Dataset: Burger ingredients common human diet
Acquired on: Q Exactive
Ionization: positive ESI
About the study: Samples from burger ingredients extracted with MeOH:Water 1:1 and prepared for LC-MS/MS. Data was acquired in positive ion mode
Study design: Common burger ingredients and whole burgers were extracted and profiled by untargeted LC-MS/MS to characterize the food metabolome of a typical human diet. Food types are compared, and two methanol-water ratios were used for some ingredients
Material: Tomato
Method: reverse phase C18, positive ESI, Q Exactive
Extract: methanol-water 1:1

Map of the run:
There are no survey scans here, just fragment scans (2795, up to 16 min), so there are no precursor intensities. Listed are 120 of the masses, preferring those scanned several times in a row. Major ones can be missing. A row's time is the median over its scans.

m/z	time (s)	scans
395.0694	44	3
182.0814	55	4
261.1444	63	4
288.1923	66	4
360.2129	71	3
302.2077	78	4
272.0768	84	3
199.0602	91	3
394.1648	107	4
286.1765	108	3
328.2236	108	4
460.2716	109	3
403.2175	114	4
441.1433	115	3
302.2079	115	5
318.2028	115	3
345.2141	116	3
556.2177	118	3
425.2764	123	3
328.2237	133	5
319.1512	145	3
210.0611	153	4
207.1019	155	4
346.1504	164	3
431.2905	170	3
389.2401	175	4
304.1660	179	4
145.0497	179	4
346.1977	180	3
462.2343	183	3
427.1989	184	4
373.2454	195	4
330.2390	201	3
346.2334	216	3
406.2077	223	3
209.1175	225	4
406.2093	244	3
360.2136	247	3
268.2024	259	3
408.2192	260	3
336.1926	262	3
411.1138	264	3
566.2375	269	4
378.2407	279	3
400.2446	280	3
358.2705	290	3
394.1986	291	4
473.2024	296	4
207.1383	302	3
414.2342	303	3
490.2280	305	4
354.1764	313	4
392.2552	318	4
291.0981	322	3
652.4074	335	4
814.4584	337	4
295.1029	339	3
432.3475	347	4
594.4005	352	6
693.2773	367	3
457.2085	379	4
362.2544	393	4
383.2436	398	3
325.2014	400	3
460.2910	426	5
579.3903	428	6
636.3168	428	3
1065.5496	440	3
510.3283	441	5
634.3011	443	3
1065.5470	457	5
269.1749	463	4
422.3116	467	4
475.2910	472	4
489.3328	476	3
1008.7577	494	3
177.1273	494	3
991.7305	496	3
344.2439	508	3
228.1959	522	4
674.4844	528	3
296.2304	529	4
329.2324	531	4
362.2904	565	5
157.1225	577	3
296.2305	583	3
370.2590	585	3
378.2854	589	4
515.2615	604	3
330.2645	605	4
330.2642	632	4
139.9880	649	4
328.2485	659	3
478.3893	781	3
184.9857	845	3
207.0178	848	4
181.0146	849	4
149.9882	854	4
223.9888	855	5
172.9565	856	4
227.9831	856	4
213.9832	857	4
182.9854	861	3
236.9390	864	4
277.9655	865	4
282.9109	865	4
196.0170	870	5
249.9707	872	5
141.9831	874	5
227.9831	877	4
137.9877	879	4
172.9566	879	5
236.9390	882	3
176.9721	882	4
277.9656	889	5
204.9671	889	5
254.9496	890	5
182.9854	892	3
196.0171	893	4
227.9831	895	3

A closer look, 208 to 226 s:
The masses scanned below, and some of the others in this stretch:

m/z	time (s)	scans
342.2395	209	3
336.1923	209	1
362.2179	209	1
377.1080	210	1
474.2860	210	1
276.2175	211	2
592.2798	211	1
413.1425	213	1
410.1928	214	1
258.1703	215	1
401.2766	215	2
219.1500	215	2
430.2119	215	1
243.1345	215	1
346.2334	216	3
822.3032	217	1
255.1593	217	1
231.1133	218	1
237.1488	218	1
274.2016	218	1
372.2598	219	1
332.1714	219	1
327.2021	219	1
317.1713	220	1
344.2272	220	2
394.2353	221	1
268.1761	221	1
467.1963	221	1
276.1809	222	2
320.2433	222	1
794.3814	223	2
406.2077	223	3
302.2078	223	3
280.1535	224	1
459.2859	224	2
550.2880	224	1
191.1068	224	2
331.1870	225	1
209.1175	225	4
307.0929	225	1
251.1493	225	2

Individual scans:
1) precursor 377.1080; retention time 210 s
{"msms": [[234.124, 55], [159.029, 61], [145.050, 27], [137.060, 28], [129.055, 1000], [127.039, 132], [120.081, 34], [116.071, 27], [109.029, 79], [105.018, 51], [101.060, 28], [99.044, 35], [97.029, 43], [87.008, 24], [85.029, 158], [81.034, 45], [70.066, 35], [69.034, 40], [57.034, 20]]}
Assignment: [M+H]+ of C15H20O11; a weak lead is Furaneol 4-(6-malonylglucoside), CC1=C(OC2OC(COC(=O)CC(=O)O)C(O)C(O)C2O)C(=O)C(C)O1 or something close to it. Confidence 0.53.
Assigned peaks: 81.034 C5H5O+; 85.029 C4H5O2+; 97.029 C5H5O2+; 105.018 C3H5O4+; 109.029 C6H5O2+; 127.039 C6H7O3+; 129.055 C6H9O3+; 159.029 C6H7O5+

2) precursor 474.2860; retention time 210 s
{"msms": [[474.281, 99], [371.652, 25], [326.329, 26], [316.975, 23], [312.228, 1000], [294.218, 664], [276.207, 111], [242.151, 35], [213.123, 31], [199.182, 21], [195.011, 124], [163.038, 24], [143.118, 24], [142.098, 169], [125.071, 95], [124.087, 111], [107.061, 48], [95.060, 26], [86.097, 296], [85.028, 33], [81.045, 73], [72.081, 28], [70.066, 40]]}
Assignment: Low-mass fragments fit 142.098 C6H12N3O+, 125.071 C6H9N2O+, 124.087 C6H10N3+, 86.097 C5H12N+, 81.045 C4H5N2+. Possible markers: 86.097 (leucine or isoleucine immonium). Formula: undetermined. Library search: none.

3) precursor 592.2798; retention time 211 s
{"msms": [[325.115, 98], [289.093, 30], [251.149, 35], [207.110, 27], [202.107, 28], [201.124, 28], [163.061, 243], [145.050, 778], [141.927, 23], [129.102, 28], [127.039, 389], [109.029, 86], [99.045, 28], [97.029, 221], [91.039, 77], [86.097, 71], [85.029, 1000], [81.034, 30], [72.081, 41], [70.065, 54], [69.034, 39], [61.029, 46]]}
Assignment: C23H46NO16+; most likely C23H42O16 as [M+NH4]+. No structure assigned. Confidence 0.88.
Assigned peaks: 61.029 C2H5O2+; 85.029 C4H5O2+; 91.039 C3H7O3+; 97.029 C5H5O2+; 109.029 C6H5O2+; 127.039 C6H7O3+; 145.050 C6H9O4+; 163.061 C6H11O5+

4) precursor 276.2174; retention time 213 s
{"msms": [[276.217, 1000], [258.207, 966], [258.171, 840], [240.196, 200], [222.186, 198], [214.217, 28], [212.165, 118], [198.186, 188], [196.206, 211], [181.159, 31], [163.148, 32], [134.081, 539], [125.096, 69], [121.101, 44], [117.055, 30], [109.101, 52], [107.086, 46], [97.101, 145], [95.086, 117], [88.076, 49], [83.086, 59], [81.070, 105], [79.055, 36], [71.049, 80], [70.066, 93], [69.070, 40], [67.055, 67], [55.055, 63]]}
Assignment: C14H30NO4+; most likely C14H29NO4 as [M+H]+. No structure assigned. Confidence 0.96.
Assigned peaks: 55.055 C4H7+; 67.055 C5H7+; 69.070 C5H9+; 70.066 C4H8N+; 71.049 C4H7O+; 81.070 C6H9+; 83.086 C6H11+; 88.076 C4H10NO+; 95.086 C7H11+; 97.101 C7H13+; 107.086 C8H11+; 109.101 C8H13+; 121.101 C9H13+; 125.096 C8H13O+; 134.081 C5H12NO3+; 196.206 C13H26N+ loss of CH4O4; 198.186 C12H24NO+ loss of C2H6O3; 212.165 C12H22NO2+; 222.186 C14H24NO+ loss of 3 H2O; 240.196 C14H26NO2+ loss of 2 H2O; 258.207 C14H28NO3+ loss of H2O; 276.217 C14H30NO4+ precursor

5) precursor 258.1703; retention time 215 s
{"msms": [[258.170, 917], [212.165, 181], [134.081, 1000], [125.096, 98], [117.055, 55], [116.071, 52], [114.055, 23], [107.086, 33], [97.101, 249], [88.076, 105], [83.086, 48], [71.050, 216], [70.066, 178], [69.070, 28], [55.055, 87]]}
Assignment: Ion formula C13H24NO4+; adduct and structure open. Confidence 0.97.
Assigned peaks: 55.055 C4H7+; 70.066 C4H8N+; 71.050 C4H7O+; 83.086 C6H11+; 88.076 C4H10NO+; 97.101 C7H13+; 116.071 C5H10NO2+; 117.055 C5H9O3+; 125.096 C8H13O+; 134.081 C5H12NO3+; 212.165 C12H22NO2+ loss of CH2O2; 258.170 C13H24NO4+ precursor

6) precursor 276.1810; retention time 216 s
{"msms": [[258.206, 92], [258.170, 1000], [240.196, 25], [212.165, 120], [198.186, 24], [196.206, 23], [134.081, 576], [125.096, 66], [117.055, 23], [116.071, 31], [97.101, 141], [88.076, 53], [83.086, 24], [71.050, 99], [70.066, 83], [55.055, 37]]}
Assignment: C13H26NO5+; most likely C13H25NO5 as [M+H]+. No structure assigned. Confidence 0.97.
Assigned peaks: 70.066 C4H8N+; 71.050 C4H7O+; 88.076 C4H10NO+; 97.101 C7H13+; 125.096 C8H13O+; 134.081 C5H12NO3+; 212.165 C12H22NO2+ loss of CH2O2 + H2O; 258.170 C13H24NO4+ loss of H2O

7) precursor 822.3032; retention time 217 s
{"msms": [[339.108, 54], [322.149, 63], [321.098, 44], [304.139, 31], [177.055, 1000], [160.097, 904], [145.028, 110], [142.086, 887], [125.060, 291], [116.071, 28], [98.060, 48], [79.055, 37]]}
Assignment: Low-mass fragments fit 160.097 C7H14NO3+, 142.086 C7H12NO2+, 125.060 C7H9O2+. Formula: undetermined. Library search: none.

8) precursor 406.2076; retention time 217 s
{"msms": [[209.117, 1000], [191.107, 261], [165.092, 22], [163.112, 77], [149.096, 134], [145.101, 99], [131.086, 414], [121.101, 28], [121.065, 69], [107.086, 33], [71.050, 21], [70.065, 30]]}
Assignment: Level 3: related to the [M+NH4]+ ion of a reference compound, CC1=C(COC2OC(CO)C(O)C(O)C2O)C(C(CO)C(=O)O)CC1, with +C2H2 (+26.0157 Da). That gives C18H28O9 ([M+NH4]+). Treat the relationship as a lead only.
Assigned peaks: 107.086 C8H11+; 121.065 C8H9O+; 121.101 C9H13+; 131.086 C10H11+; 145.101 C11H13+; 149.096 C10H13O+; 163.112 C11H15O+; 165.092 C10H13O2+; 191.107 C12H15O2+; 209.117 C12H17O3+

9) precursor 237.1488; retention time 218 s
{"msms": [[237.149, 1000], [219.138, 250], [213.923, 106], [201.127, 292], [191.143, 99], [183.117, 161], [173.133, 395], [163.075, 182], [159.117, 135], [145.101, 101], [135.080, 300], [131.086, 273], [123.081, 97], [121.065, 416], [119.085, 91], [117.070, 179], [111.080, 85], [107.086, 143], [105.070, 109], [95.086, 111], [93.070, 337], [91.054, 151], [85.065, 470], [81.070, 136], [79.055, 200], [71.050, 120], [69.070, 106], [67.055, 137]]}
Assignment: Ion formula C14H21O3+; adduct and structure open. Confidence 1.00.
Assigned peaks: 67.055 C5H7+; 69.070 C5H9+; 71.050 C4H7O+; 79.055 C6H7+; 81.070 C6H9+; 85.065 C5H9O+; 91.054 C7H7+; 93.070 C7H9+; 95.086 C7H11+; 105.070 C8H9+; 107.086 C8H11+; 111.080 C7H11O+; 117.070 C9H9+; 119.085 C9H11+; 121.065 C8H9O+; 123.081 C8H11O+; 131.086 C10H11+; 135.080 C9H11O+; 145.101 C11H13+ loss of C3H8O3; 159.117 C12H15+ loss of C2H6O3; 163.075 C10H11O2+ loss of C4H10O; 173.133 C13H17+ loss of CH2O2 + H2O; 183.117 C14H15+ loss of 3 H2O; 191.143 C13H19O+ loss of CH2O2; 201.127 C14H17O+ loss of 2 H2O; 219.138 C14H19O2+ loss of H2O; 237.149 C14H21O3+ precursor

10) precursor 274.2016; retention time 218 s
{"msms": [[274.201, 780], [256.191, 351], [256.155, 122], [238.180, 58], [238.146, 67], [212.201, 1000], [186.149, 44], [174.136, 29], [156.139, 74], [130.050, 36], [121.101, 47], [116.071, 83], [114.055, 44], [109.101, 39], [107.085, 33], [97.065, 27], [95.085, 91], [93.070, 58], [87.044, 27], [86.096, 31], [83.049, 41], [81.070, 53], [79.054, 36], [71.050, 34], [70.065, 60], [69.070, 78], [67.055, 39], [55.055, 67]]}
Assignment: Ion formula C14H28NO4+; adduct and structure open. Confidence 0.94.
Assigned peaks: 55.055 C4H7+; 69.070 C5H9+; 70.065 C4H8N+; 81.070 C6H9+; 83.049 C5H7O+; 93.070 C7H9+; 95.085 C7H11+; 114.055 C5H8NO2+; 116.071 C5H10NO2+; 121.101 C9H13+; 156.139 C9H18NO+; 186.149 C10H20NO2+ loss of C4H8O2; 212.201 C13H26NO+ loss of CH2O3; 238.180 C14H24NO2+ loss of 2 H2O; 256.191 C14H26NO3+ loss of H2O; 274.201 C14H28NO4+ precursor

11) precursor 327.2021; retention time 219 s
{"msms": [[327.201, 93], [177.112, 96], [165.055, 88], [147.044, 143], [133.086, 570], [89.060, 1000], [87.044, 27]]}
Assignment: [M+H]+ of C14H30O8: heptaethylene glycol, OCCOCCOCCOCCOCCOCCOCCO. Confidence 0.97.
Candidates for C14H30O8 [M+H]+, with the chance of each: heptaethylene glycol, OCCOCCOCCOCCOCCOCCOCCO 97%; something else 3%
Assigned peaks: 89.060 C4H9O2+ (*CCOCCO); 133.086 C6H13O3+ (*CCOCCOCCO); 147.044 C9H7O2+; 165.055 C9H9O3+; 177.112 C8H17O4+ (*CCOCCOCCOCCO); 327.201 C14H31O8+ precursor

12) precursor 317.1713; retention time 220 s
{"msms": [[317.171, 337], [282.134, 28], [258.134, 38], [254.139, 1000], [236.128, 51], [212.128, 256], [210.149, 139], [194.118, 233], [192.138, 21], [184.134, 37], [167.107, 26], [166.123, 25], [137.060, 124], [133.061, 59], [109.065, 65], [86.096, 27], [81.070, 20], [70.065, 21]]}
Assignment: C14H25N2O6+; most likely C14H24N2O6 as [M+H]+. No structure assigned. Confidence 0.87.
Assigned peaks: 109.065 C7H9O+; 133.061 C4H9N2O3+; 137.060 C8H9O2+; 194.118 C11H16NO2+; 210.149 C12H20NO2+; 212.128 C11H18NO3+; 236.128 C13H18NO3+; 254.139 C13H20NO4+ loss of CH5NO2; 317.171 C14H25N2O6+ precursor

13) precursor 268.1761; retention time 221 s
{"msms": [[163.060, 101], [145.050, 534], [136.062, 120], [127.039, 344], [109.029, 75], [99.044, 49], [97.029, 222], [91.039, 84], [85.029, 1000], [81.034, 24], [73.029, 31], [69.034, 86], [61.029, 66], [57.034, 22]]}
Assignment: C11H26NO6+; most likely C11H22O6 as [M+NH4]+. No structure assigned. Confidence 0.99. Class: Fatty Acyls.
Candidates for C11H22O6 [M+NH4]+, with the chance of each: pentyl glucoside, CCCCCOC1OC(CO)C(O)C(O)C1O 29%; 2-(hydroxymethyl)-6-(3-methylbutoxy)oxane-3,4,5-triol, CC(C)CCOC1OC(CO)C(O)C(O)C1O 14%; 2-Methylbutyl beta-glucopyranoside, CCC(C)COC1OC(CO)C(O)C(O)C1O 7%; 2-pentanol-2-O-beta-d-glucopyranoside, CCCC(C)OC1OC(CO)C(O)C(O)C1O 4%; something else 46%
Assigned peaks: 61.029 C2H5O2+; 69.034 C4H5O+; 85.029 C4H5O2+; 91.039 C3H7O3+; 97.029 C5H5O2+; 99.044 C5H7O2+; 109.029 C6H5O2+; 127.039 C6H7O3+; 145.050 C6H9O4+

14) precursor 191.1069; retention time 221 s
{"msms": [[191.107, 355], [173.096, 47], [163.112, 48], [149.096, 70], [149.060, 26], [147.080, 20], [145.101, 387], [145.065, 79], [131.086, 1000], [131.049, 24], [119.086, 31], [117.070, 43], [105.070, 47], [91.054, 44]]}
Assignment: Ion formula C12H15O2+; adduct and structure open. Confidence 1.00.
Assigned peaks: 91.054 C7H7+; 105.070 C8H9+ loss of C4H6O2; 117.070 C9H9+ loss of C3H6O2; 131.086 C10H11+ loss of C2H4O2; 145.065 C10H9O+ loss of C2H6O; 145.101 C11H13+ loss of CH2O2; 149.096 C10H13O+ loss of C2H2O; 163.112 C11H15O+ loss of CO; 173.096 C12H13O+ loss of H2O; 191.107 C12H15O2+ precursor

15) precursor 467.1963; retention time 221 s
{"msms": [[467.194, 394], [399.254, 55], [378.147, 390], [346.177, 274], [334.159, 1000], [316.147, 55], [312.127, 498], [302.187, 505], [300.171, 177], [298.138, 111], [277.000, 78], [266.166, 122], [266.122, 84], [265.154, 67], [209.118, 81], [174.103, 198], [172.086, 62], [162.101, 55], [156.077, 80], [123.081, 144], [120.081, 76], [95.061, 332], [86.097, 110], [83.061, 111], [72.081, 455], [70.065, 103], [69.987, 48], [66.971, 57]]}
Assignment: Low-mass fragments fit 174.103 C10H12N3+, 156.077 C6H10N3O2+, 123.081 C8H11O+, 120.081 C8H10N+, 95.061 C5H7N2+, 86.097 C5H12N+, 83.061 C4H7N2+, 72.081 C4H10N+, 70.065 C4H8N+. Formula candidates: C21H31N4O6S+ 0.18. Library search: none.

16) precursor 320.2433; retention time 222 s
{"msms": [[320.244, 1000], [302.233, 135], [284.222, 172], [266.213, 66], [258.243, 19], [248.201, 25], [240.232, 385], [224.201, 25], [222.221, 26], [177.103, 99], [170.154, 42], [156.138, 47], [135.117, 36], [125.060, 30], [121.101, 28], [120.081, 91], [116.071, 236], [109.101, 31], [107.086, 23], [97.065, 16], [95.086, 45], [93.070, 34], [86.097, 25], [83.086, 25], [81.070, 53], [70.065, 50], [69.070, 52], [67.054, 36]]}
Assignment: C16H34NO5+; most likely C16H33NO5 as [M+H]+. No structure assigned. Confidence 0.79.
Assigned peaks: 67.054 C5H7+; 69.070 C5H9+; 70.065 C4H8N+; 81.070 C6H9+; 83.086 C6H11+; 86.097 C5H12N+; 93.070 C7H9+; 95.086 C7H11+; 97.065 C6H9O+; 107.086 C8H11+; 109.101 C8H13+; 116.071 C5H10NO2+; 120.081 C8H10N+; 121.101 C9H13+; 125.060 C7H9O2+; 135.117 C10H15+; 156.138 C9H18NO+; 170.154 C10H20NO+; 222.221 C15H28N+; 224.201 C14H26NO+; 240.232 C15H30NO+ loss of CH4O4; 248.201 C16H26NO+; 258.243 C15H32NO2+ loss of CH2O3; 266.213 C16H28NO2+ loss of 3 H2O; 284.222 C16H30NO3+ loss of 2 H2O; 302.233 C16H32NO4+ loss of H2O; 320.244 C16H34NO5+ precursor

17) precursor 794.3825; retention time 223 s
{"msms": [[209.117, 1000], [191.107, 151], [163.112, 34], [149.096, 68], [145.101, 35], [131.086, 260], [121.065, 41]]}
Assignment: Elutes with scan 8, and the two masses fit one molecule, C18H28O9, as [M+NH4]+ there and [2M+NH4]+ here. The ion is then C36H60NO18+.
Assigned peaks: 121.065 C8H9O+; 131.086 C10H11+; 149.096 C10H13O+; 191.107 C12H15O2+; 209.117 C12H17O3+

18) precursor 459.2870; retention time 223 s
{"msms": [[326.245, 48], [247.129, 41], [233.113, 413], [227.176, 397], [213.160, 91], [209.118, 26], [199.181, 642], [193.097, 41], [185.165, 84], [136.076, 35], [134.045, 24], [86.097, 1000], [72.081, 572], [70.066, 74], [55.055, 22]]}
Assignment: Low-mass fragments fit 86.097 C5H12N+, 72.081 C4H10N+, 70.066 C4H8N+. Possible markers: 86.097 (leucine or isoleucine immonium). Formula candidates: C26H39N2O5+ 0.19. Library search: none.

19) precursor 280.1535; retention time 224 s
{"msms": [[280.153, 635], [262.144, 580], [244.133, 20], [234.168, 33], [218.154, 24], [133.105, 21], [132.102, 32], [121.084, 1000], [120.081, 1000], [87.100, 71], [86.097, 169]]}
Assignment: Neutral losses: H2O to 262.144. Low-mass fragments fit 120.081 C8H10N+, 86.097 C5H12N+. Possible markers: 120.081 (phenylalanine immonium), 86.097 (leucine or isoleucine immonium). Formula: undetermined. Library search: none.

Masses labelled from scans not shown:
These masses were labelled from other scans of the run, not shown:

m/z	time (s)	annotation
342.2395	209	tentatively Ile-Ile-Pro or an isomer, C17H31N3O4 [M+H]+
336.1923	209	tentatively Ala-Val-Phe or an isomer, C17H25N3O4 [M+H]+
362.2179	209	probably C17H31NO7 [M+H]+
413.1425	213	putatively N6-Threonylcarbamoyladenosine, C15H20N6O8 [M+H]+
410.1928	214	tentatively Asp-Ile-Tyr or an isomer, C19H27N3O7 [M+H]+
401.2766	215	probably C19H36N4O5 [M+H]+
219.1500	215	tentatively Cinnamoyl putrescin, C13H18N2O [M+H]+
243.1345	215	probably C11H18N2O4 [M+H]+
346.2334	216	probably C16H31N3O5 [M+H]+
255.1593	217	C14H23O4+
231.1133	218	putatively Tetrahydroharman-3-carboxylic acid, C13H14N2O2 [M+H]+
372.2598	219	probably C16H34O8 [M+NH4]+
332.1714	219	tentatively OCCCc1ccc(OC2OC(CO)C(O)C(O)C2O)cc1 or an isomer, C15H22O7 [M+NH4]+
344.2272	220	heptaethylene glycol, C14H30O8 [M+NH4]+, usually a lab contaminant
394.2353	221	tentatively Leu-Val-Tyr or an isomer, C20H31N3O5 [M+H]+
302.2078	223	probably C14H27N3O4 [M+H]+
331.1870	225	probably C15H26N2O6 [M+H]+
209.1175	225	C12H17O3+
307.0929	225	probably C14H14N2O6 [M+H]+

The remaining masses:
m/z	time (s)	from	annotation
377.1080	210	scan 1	tentatively Furaneol 4-(6-malonylglucoside) or an isomer, C15H20O11 [M+H]+
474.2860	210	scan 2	unassigned
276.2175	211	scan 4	probably C14H29NO4 [M+H]+
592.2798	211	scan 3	probably C23H42O16 [M+NH4]+
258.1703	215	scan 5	C13H24NO4+
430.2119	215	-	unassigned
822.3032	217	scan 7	unassigned
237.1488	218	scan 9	C14H21O3+
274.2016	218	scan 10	C14H28NO4+
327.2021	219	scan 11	heptaethylene glycol, C14H30O8 [M+H]+, usually a lab contaminant
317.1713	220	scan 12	probably C14H24N2O6 [M+H]+
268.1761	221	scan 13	probably C11H22O6 [M+NH4]+
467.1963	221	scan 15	unassigned
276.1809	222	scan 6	probably C13H25NO5 [M+H]+
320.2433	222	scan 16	probably C16H33NO5 [M+H]+
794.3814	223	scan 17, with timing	probably [2M+NH4]+ of the molecule that gives 406.2077 (C18H28O9)
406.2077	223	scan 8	probably C18H28O9 [M+NH4]+
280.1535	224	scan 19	unassigned
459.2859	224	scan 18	unassigned
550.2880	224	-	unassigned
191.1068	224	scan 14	C12H15O2+
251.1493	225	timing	probably [M+H]+ of the molecule that gives 268.1761 (C11H22O6)

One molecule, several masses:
- At 221 s, 2 masses probably come from one molecule, C11H22O6: 268.1761 [M+NH4]+ and 251.1493 [M+H]+.
- At 223 s, 2 masses probably come from one molecule, C18H28O9: 406.2077 [M+NH4]+ and 794.3814 [2M+NH4]+.